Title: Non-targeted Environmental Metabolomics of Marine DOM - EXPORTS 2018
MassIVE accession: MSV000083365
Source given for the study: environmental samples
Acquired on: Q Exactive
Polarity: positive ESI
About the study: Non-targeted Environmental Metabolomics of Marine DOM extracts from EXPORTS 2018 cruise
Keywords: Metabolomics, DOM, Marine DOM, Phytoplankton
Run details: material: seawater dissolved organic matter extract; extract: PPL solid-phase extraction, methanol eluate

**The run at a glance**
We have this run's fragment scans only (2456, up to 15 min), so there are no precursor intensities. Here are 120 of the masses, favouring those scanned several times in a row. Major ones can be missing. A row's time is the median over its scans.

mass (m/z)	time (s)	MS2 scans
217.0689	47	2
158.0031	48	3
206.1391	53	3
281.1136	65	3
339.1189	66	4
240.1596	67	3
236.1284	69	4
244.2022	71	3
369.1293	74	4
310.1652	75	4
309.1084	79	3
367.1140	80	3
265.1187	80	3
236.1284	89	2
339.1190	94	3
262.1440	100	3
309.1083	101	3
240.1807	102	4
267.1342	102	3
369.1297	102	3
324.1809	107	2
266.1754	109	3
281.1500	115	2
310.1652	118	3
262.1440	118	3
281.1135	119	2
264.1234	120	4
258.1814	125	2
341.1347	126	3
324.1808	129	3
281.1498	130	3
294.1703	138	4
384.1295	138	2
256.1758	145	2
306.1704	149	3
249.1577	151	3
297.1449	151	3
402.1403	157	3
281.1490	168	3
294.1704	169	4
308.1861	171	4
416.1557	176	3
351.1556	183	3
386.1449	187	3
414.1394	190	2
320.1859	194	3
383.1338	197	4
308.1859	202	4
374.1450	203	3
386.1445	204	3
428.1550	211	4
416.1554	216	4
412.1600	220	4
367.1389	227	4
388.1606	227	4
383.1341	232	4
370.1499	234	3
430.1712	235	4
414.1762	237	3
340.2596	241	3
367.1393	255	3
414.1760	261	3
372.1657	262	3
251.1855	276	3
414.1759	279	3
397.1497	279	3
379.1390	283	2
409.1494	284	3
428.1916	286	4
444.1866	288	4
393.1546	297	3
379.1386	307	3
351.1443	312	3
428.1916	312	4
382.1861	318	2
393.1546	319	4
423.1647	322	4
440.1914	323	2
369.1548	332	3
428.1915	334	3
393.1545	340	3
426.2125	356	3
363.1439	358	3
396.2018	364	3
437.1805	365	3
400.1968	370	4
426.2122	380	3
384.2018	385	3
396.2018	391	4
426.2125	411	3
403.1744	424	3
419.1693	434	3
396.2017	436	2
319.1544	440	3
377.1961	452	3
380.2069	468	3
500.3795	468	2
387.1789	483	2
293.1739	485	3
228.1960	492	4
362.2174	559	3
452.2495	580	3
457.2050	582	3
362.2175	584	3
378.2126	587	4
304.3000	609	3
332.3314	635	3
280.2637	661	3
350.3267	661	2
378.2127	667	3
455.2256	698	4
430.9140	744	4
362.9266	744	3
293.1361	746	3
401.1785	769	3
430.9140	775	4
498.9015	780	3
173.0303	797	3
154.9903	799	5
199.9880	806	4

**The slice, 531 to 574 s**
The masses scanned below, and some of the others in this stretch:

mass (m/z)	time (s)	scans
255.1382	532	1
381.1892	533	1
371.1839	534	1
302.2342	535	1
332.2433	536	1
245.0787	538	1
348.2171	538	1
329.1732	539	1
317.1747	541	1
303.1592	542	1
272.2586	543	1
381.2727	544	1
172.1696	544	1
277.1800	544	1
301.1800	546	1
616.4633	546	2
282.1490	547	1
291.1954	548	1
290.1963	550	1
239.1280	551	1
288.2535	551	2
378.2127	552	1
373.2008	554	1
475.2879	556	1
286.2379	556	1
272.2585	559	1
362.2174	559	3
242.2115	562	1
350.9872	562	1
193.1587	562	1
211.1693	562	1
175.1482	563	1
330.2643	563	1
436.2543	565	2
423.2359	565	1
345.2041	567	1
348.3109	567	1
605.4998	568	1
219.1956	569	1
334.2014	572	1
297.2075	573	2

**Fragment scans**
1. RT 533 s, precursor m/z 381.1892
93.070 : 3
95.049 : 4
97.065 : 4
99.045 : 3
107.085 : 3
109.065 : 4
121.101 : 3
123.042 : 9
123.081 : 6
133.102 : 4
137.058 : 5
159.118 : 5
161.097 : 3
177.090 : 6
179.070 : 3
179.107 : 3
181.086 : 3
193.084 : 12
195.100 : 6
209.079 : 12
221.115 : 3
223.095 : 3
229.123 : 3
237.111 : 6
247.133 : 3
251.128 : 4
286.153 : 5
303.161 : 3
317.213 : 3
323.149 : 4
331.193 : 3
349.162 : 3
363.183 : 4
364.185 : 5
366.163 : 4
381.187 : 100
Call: Likely formula C18H30O7 ([M+Na]+, ion C18H30NaO7+). A better scan would help confirm this.
Peak formulas, by exact mass:
  93.070: C7H9+
  95.049: C6H7O+
  97.065: C6H9O+
  99.045: C5H7O2+
  107.085: C8H11+
  109.065: C7H9O+
  121.101: C9H13+
  123.042: C5H8NaO2+
  123.081: C8H11O+
  133.102: C10H13+
  137.058: C6H10NaO2+
  159.118: C12H15+
  161.097: C11H13O+
  177.090: C11H13O2+
  179.070: C10H11O3+
  179.107: C11H15O2+
  181.086: C10H13O3+
  193.084: C9H14NaO3+ (C9H16O4 lost)
  209.079: C9H14NaO4+ (C9H16O3 lost)
  221.115: C11H18NaO3+ (C7H12O4 lost)
  223.095: C10H16NaO4+ (C8H14O3 lost)
  229.123: C15H17O2+
  237.111: C11H18NaO4+ (C7H12O3 lost)
  247.133: C15H19O3+
  251.128: C14H19O4+
  349.162: C17H26NaO6+ (CH4O lost)
  364.185: C18H29NaO6+•
  381.187: precursor

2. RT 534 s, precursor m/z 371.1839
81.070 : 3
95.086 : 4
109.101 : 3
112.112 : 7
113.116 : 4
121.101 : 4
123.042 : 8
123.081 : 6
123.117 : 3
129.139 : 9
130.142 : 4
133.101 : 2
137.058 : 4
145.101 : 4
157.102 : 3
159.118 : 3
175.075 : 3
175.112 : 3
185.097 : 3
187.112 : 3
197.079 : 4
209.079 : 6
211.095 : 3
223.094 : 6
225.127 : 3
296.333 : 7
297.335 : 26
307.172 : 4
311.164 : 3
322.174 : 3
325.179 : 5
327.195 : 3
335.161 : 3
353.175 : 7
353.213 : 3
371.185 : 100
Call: Best ion formula, uncertain: C20H28NaO5+. A better scan would help confirm this.

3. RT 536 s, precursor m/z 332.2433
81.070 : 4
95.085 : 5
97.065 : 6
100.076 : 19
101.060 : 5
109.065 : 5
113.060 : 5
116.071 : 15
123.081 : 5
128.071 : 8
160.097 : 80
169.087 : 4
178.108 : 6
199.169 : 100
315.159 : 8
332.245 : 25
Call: Likely formula C17H33NO5 ([M+H]+, ion C17H34NO5+).
Peak formulas, by exact mass:
  81.070: C6H9+
  95.085: C7H11+
  97.065: C6H9O+
  100.076: C5H10NO+
  101.060: C5H9O2+
  109.065: C7H9O+
  113.060: C6H9O2+
  116.071: C5H10NO2+
  123.081: C8H11O+
  128.071: C6H10NO2+
  160.097: C7H14NO3+ (C10H20O2 lost)
  169.087: C9H13O3+
  178.108: C7H16NO4+ (C10H18O lost)
  199.169: C12H23O2+ (C5H11NO3 lost)
  332.245: precursor

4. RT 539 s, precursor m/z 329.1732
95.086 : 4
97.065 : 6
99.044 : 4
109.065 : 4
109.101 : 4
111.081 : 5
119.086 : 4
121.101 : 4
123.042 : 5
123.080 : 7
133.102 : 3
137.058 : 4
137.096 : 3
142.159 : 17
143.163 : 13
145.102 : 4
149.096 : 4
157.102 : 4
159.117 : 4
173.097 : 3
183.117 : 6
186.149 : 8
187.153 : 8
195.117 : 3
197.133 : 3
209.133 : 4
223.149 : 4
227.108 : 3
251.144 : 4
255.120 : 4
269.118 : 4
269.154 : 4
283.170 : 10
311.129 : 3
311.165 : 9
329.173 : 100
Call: Low-mass fragments fit 159.117 C12H15+, 157.102 C12H13+, 149.096 C10H13O+, 145.102 C11H13+, 142.159 C9H20N+, 137.096 C9H13O+, 133.102 C10H13+, 123.080 C8H11O+, 121.101 C9H13+, 119.086 C9H11+, 111.081 C7H11O+, 109.101 C8H13+, 109.065 C7H9O+, 99.044 C5H7O2+, 97.065 C6H9O+, 95.086 C7H11+.

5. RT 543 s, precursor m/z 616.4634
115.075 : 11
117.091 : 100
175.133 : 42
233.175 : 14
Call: [M+NH4]+ of C30H62O11: PPG (10), CC(O)COC(C)COC(C)COC(C)COC(C)COC(C)COC(C)COC(C)COC(C)COC(C)CO, or an isomer much like it. Class: Organooxygen compounds.
Peak formulas, by exact mass:
  115.075: C6H11O2+
  117.091: C6H13O2+
  175.133: C9H19O3+
  233.175: C12H25O4+
Possible structures for C30H62O11 [M+NH4]+ (probability):
  PPG (10), CC(O)COC(C)COC(C)COC(C)COC(C)COC(C)COC(C)COC(C)COC(C)COC(C)CO (0.47)
  CC(O)COC(C)COC(C)COC(C)COC(C)COCC(C)OCC(C)OCC(C)OCC(C)OCC(C)O (0.10)
  other (0.43)

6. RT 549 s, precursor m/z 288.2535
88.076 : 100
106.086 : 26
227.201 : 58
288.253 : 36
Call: [M+H]+, C16H33NO3, CCCCCCCCCCCC(=O)N(CCO)CCO, Lauryl diethanolamide [level 2] Branching and double-bond position are not determined by this spectrum. Class: Lipids and lipid-like molecules > Fatty Acyls.
Peak formulas, by exact mass:
  88.076: C4H10NO+
  106.086: C4H12NO2+ (C12H22O lost)
  227.201: C14H27O2+ (C2H7NO lost)
  288.253: precursor

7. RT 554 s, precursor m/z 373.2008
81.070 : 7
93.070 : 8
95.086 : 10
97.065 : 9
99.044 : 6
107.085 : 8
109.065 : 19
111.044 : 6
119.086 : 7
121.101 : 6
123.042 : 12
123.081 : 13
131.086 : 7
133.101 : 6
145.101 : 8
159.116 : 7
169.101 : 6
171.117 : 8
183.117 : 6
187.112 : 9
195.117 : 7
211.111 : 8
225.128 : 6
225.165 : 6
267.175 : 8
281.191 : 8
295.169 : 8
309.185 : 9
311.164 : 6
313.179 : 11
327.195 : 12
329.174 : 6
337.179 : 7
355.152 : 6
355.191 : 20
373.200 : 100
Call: Composition C22H29O5+; not identified further.
Peak formulas, by exact mass:
  81.070: C6H9+
  93.070: C7H9+
  95.086: C7H11+
  97.065: C6H9O+
  99.044: C5H7O2+
  107.085: C8H11+
  109.065: C7H9O+
  111.044: C6H7O2+
  119.086: C9H11+
  121.101: C9H13+
  123.081: C8H11O+
  131.086: C10H11+
  133.101: C10H13+
  145.101: C11H13+
  159.116: C12H15+
  169.101: C13H13+
  171.117: C13H15+
  183.117: C14H15+ (C8H14O5 lost)
  187.112: C13H15O+ (C9H14O4 lost)
  195.117: C15H15+ (C7H14O5 lost)
  211.111: C15H15O+ (C7H14O4 lost)
  225.128: C16H17O+ (C6H12O4 lost)
  225.165: C17H21+ (C5H8O5 lost)
  267.175: C19H23O+ (C3H6O4 lost)
  281.191: C20H25O+ (C2H4O4 lost)
  295.169: C20H23O2+ (C2H6O3 lost)
  309.185: C21H25O2+ (CH2O2 + H2O lost)
  311.164: C20H23O3+ (C2H6O2 lost)
  313.179: C20H25O3+ (C2H4O2 lost)
  327.195: C21H27O3+ (CH2O2 lost)
  355.191: C22H27O4+ (H2O lost)
  373.200: precursor

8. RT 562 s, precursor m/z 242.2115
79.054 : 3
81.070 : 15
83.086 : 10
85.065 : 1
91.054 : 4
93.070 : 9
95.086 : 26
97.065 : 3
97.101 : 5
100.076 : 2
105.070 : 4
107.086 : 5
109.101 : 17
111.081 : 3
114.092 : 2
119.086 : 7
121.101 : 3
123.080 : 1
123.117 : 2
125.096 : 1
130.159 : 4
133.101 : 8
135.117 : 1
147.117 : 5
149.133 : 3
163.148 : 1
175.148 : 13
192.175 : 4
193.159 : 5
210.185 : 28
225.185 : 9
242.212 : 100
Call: Composition C14H28NO2+; not identified further.
Peak formulas, by exact mass:
  79.054: C6H7+
  81.070: C6H9+ (C8H19NO2 lost)
  83.086: C6H11+ (C8H17NO2 lost)
  85.065: C5H9O+ (C9H19NO lost)
  91.054: C7H7+
  93.070: C7H9+
  95.086: C7H11+ (C7H17NO2 lost)
  97.065: C6H9O+ (C8H19NO lost)
  97.101: C7H13+ (C7H15NO2 lost)
  100.076: C5H10NO+ (C9H18O lost)
  105.070: C8H9+
  107.086: C8H11+
  109.101: C8H13+ (C6H15NO2 lost)
  111.081: C7H11O+ (C7H17NO lost)
  114.092: C6H12NO+ (C8H16O lost)
  119.086: C9H11+
  121.101: C9H13+
  123.080: C8H11O+
  123.117: C9H15+ (C5H13NO2 lost)
  125.096: C8H13O+ (C6H15NO lost)
  130.159: C8H20N+ (C6H8O2 lost)
  133.101: C10H13+
  147.117: C11H15+
  149.133: C11H17+
  163.148: C12H19+
  175.148: C13H19+
  192.175: C13H22N+
  193.159: C13H21O+
  210.185: C13H24NO+ (CH4O lost)
  225.185: C14H25O2+ (NH3 lost)
  242.212: precursor

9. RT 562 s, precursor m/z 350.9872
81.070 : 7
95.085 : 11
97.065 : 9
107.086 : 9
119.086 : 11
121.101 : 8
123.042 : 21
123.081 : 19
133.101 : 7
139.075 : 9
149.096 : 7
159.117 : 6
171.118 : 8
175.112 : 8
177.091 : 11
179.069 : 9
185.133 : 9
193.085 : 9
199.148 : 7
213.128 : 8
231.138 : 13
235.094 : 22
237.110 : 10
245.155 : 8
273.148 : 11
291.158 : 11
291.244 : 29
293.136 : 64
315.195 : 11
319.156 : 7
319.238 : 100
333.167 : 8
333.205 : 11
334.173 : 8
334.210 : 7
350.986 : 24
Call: Low-mass fragments fit 149.096 C10H13O+, 133.101 C10H13+, 123.081 C8H11O+, 121.101 C9H13+, 119.086 C9H11+, 107.086 C8H11+, 97.065 C6H9O+, 95.085 C7H11+, 81.070 C6H9+.

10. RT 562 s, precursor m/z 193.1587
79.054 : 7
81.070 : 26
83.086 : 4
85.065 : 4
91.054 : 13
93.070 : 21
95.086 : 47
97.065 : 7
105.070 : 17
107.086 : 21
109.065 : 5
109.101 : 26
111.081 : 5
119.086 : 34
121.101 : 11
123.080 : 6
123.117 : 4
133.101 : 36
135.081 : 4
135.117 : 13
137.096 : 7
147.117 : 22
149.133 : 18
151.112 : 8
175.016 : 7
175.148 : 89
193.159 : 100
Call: Level 3: related to the [M+H]+ ion of b-Caryophyllene oxide, C=C1CCC2OC2(C)CCC2C1CC2(C)C, with -C2H4 (-28.0313 Da). (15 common, 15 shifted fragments) That gives C13H20O ([M+H]+). The scaffold is a hypothesis.
Peak formulas, by exact mass:
  79.054: C6H7+ (C7H14O lost)
  81.070: C6H9+ (C7H12O lost)
  83.086: C6H11+ (C7H10O lost)
  85.065: C5H9O+ (C8H12 lost)
  91.054: C7H7+ (C6H14O lost)
  93.070: C7H9+ (C6H12O lost)
  95.086: C7H11+ (C6H10O lost)
  97.065: C6H9O+ (C7H12 lost)
  105.070: C8H9+ (C5H12O lost)
  107.086: C8H11+ (C5H10O lost)
  109.065: C7H9O+ (C6H12 lost)
  109.101: C8H13+ (C5H8O lost)
  111.081: C7H11O+ (C6H10 lost)
  119.086: C9H11+ (C4H10O lost)
  121.101: C9H13+ (C4H8O lost)
  123.080: C8H11O+ (C5H10 lost)
  123.117: C9H15+ (C4H6O lost)
  133.101: C10H13+ (C3H8O lost)
  135.117: C10H15+ (C3H6O lost)
  137.096: C9H13O+ (C4H8 lost)
  147.117: C11H15+ (C2H6O lost)
  149.133: C11H17+ (C2H4O lost)
  151.112: C10H15O+ (C3H6 lost)
  175.148: C13H19+ (H2O lost)
  193.159: precursor

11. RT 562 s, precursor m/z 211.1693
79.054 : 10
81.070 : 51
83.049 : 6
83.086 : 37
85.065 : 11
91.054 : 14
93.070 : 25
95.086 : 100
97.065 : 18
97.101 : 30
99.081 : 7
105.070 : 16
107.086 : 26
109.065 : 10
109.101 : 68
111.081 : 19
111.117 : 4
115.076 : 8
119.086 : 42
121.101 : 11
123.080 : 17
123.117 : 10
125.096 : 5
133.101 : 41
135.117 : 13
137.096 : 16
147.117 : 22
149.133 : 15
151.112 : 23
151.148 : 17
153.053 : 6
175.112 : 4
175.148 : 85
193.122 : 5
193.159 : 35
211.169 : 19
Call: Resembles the [M+H-H2O]+ spectrum of 3-hydroxylauric acid (CCCCCCCCCC(O)CC(=O)O, m/z 199.1693); the precursor differs by +C. 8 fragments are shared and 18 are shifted. Ion formula C13H23O2+. The link is tentative.
Peak formulas, by exact mass:
  79.054: C6H7+ (C7H16O2 lost)
  81.070: C6H9+ (C7H14O2 lost)
  83.049: C5H7O+ (C8H16O lost)
  83.086: C6H11+ (C7H12O2 lost)
  85.065: C5H9O+ (C8H14O lost)
  91.054: C7H7+
  93.070: C7H9+ (C6H14O2 lost)
  95.086: C7H11+ (C6H12O2 lost)
  97.065: C6H9O+ (C7H14O lost)
  97.101: C7H13+ (C6H10O2 lost)
  99.081: C6H11O+ (C7H12O lost)
  105.070: C8H9+
  107.086: C8H11+ (C5H12O2 lost)
  109.065: C7H9O+ (C6H14O lost)
  109.101: C8H13+ (C5H10O2 lost)
  111.081: C7H11O+ (C6H12O lost)
  111.117: C8H15+ (C5H8O2 lost)
  115.076: C6H11O2+ (C7H12 lost)
  121.101: C9H13+ (C4H10O2 lost)
  123.080: C8H11O+ (C5H12O lost)
  123.117: C9H15+ (C4H8O2 lost)
  125.096: C8H13O+ (C5H10O lost)
  133.101: C10H13+
  135.117: C10H15+ (C3H8O2 lost)
  137.096: C9H13O+ (C4H10O lost)
  147.117: C11H15+
  149.133: C11H17+ (C2H6O2 lost)
  151.112: C10H15O+ (C3H8O lost)
  151.148: C11H19+ (C2H4O2 lost)
  175.148: C13H19+ (2 H2O lost)
  193.159: C13H21O+ (H2O lost)
  211.169: precursor

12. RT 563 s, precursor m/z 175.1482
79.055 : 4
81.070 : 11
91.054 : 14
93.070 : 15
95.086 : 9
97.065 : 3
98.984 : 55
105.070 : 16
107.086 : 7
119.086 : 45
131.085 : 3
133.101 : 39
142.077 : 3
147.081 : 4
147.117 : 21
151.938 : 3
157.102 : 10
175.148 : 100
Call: Elutes with scan 10, and together they fit one molecule, C13H20O, as [M+H]+ there and [M+H-H2O]+ here. So this ion is probably C13H19+.
Peak formulas, by exact mass:
  79.055: C6H7+ (C7H12 lost)
  81.070: C6H9+ (C7H10 lost)
  91.054: C7H7+ (C6H12 lost)
  93.070: C7H9+ (C6H10 lost)
  95.086: C7H11+ (C6H8 lost)
  105.070: C8H9+ (C5H10 lost)
  107.086: C8H11+ (C5H8 lost)
  119.086: C9H11+ (C4H8 lost)
  131.085: C10H11+ (C3H8 lost)
  133.101: C10H13+ (C3H6 lost)
  147.117: C11H15+ (C2H4 lost)
  175.148: precursor
Possible structures for C13H20O [M+H-H2O]+ (probability):
  Ionone, CC(=O)C=CC1C(C)=CCCC1(C)C (0.10)
  2,4,7-Tridecatrienal, CCCCCC=CCC=CC=CC=O (0.06)
  CCC=CC=CC=CC=CC(O)CC (in silico) (0.04)
  6-prop-1-en-2-yl-2,3,4,4a,5,6,7,8-octahydronaphthalen-2-ol, C=C(C)C1CCC2=CC(O)CCC2C1 (0.04)
  C=CC=CCC(O)C=CC=CCCC (in silico) (0.03)
  other (0.73)

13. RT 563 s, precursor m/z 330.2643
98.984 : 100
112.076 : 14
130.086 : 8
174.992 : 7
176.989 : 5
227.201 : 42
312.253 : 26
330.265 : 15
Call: Best ion formula, uncertain: C18H36NO4+. Some main peaks are unassigned, so the spectrum may be mixed.

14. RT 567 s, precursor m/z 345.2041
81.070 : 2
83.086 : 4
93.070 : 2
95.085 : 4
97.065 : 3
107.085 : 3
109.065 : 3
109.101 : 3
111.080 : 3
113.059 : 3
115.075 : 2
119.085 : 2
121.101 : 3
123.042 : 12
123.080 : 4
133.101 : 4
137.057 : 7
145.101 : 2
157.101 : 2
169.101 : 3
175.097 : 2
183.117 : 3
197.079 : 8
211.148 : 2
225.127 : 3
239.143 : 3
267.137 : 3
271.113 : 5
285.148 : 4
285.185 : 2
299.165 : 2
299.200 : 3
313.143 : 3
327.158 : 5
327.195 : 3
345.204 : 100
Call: Best ion formula, uncertain: C19H30NaO4+. This ion alone may not settle the call.
Peak formulas, by exact mass:
  81.070: C6H9+
  83.086: C6H11+
  93.070: C7H9+
  95.085: C7H11+
  97.065: C6H9O+
  107.085: C8H11+
  109.065: C7H9O+
  109.101: C8H13+
  111.080: C7H11O+
  113.059: C6H9O2+
  115.075: C6H11O2+
  119.085: C9H11+
  121.101: C9H13+
  123.042: C5H8NaO2+
  123.080: C8H11O+
  133.101: C10H13+
  137.057: C6H10NaO2+
  145.101: C11H13+
  157.101: C12H13+
  169.101: C13H13+
  175.097: C8H15O4+ (C11H15Na lost)
  183.117: C14H15+
  197.079: C8H14NaO4+ (C11H16 lost)
  211.148: C16H19+
  225.127: C16H17O+
  239.143: C17H19O+
  285.185: C19H25O2+
  345.204: precursor

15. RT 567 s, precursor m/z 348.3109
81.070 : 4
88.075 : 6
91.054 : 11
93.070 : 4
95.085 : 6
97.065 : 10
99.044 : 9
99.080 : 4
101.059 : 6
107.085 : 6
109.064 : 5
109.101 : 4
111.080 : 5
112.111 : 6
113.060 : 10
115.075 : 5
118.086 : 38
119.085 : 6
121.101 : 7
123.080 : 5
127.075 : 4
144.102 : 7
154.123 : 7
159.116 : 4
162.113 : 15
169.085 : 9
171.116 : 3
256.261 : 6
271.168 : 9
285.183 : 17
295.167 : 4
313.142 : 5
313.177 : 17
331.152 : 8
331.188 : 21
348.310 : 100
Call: Likely formula C19H41NO4 ([M+H]+, ion C19H42NO4+).
Peak formulas, by exact mass:
  81.070: C6H9+
  88.075: C4H10NO+
  91.054: C7H7+
  93.070: C7H9+
  95.085: C7H11+
  97.065: C6H9O+
  99.044: C5H7O2+
  99.080: C6H11O+
  101.059: C5H9O2+
  107.085: C8H11+
  109.064: C7H9O+
  109.101: C8H13+
  111.080: C7H11O+
  112.111: C7H14N+
  113.060: C6H9O2+
  115.075: C6H11O2+
  118.086: C5H12NO2+
  119.085: C9H11+
  121.101: C9H13+
  123.080: C8H11O+
  127.075: C7H11O2+
  144.102: C7H14NO2+
  154.123: C9H16NO+
  159.116: C12H15+
  162.113: C7H16NO3+ (C12H26O lost)
  348.310: precursor
Possible structures for C19H41NO4 [M+H]+ (probability):
  1-[bis(2-hydroxyethyl)amino]-3-dodecoxypropan-2-ol, CCCCCCCCCCCCOCC(O)CN(CCO)CCO (0.21)
  other (0.79)

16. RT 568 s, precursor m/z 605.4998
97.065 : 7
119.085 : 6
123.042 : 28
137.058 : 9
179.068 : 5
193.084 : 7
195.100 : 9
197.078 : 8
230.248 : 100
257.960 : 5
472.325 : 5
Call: Low-mass fragments fit 119.085 C9H11+, 97.065 C6H9O+.

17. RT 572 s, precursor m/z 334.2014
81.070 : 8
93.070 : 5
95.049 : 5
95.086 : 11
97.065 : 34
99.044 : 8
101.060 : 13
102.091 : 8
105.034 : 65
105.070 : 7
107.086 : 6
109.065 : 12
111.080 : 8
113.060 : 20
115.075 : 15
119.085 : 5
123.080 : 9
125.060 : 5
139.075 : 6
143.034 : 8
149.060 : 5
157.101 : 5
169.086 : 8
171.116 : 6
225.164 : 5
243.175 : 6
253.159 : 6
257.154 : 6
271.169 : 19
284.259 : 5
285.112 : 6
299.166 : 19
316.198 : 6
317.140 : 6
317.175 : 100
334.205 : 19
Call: Composition C19H28NO4+; not identified further.
Peak formulas, by exact mass:
  81.070: C6H9+
  93.070: C7H9+
  95.049: C6H7O+
  95.086: C7H11+
  97.065: C6H9O+
  99.044: C5H7O2+
  101.060: C5H9O2+
  105.034: C7H5O+
  105.070: C8H9+
  107.086: C8H11+
  109.065: C7H9O+
  111.080: C7H11O+
  113.060: C6H9O2+
  115.075: C6H11O2+
  119.085: C9H11+
  123.080: C8H11O+
  125.060: C7H9O2+
  139.075: C8H11O2+ (C11H17NO2 lost)
  143.034: C6H7O4+ (C13H21N lost)
  149.060: C9H9O2+ (C10H19NO2 lost)
  157.101: C12H13+ (C7H15NO4 lost)
  169.086: C9H13O3+ (C10H15NO lost)
  171.116: C13H15+ (C6H13NO4 lost)
  225.164: C17H21+ (C2H7NO4 lost)
  243.175: C17H23O+ (C2H5NO3 lost)
  253.159: C18H21O+
  257.154: C17H21O2+ (C2H7NO2 lost)
  271.169: C18H23O2+ (CH5NO2 lost)
  317.175: C19H25O4+ (NH3 lost)
  334.205: precursor

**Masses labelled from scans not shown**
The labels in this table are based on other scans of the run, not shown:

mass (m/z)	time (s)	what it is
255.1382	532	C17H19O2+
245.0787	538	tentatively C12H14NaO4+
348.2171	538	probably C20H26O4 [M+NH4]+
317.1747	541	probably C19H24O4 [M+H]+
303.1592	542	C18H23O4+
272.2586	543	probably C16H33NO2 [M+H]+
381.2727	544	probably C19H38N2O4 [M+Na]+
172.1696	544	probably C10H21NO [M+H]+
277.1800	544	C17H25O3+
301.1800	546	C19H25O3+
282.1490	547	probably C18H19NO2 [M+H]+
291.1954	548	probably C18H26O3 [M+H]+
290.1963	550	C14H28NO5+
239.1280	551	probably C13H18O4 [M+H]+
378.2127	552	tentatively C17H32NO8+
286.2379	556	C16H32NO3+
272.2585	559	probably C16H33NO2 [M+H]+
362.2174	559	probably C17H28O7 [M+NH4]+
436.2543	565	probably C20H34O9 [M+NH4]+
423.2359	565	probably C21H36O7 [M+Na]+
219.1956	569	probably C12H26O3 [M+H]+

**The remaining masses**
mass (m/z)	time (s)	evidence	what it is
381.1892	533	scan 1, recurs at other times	probably C18H30O7 [M+Na]+ (perhaps background, or a peak's tail)
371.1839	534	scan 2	tentatively C20H28NaO5+
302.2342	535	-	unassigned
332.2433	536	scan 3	probably C17H33NO5 [M+H]+
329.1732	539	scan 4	unassigned
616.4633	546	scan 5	PPG (10) or an isomer, C30H62O11 [M+NH4]+, usually a lab contaminant
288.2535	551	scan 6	putatively Lauryl diethanolamide or an isomer, C16H33NO3 [M+H]+, usually a lab contaminant
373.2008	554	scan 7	C22H29O5+
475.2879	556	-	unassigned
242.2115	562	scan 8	C14H28NO2+
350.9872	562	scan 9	unassigned
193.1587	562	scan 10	probably C13H20O [M+H]+
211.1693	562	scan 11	C13H23O2+
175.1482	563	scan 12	C13H19+
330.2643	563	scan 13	tentatively C18H36NO4+ (the spectrum may be mixed)
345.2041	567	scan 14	tentatively C19H30NaO4+
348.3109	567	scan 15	probably C19H41NO4 [M+H]+
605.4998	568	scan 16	unassigned
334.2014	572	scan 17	C19H28NO4+
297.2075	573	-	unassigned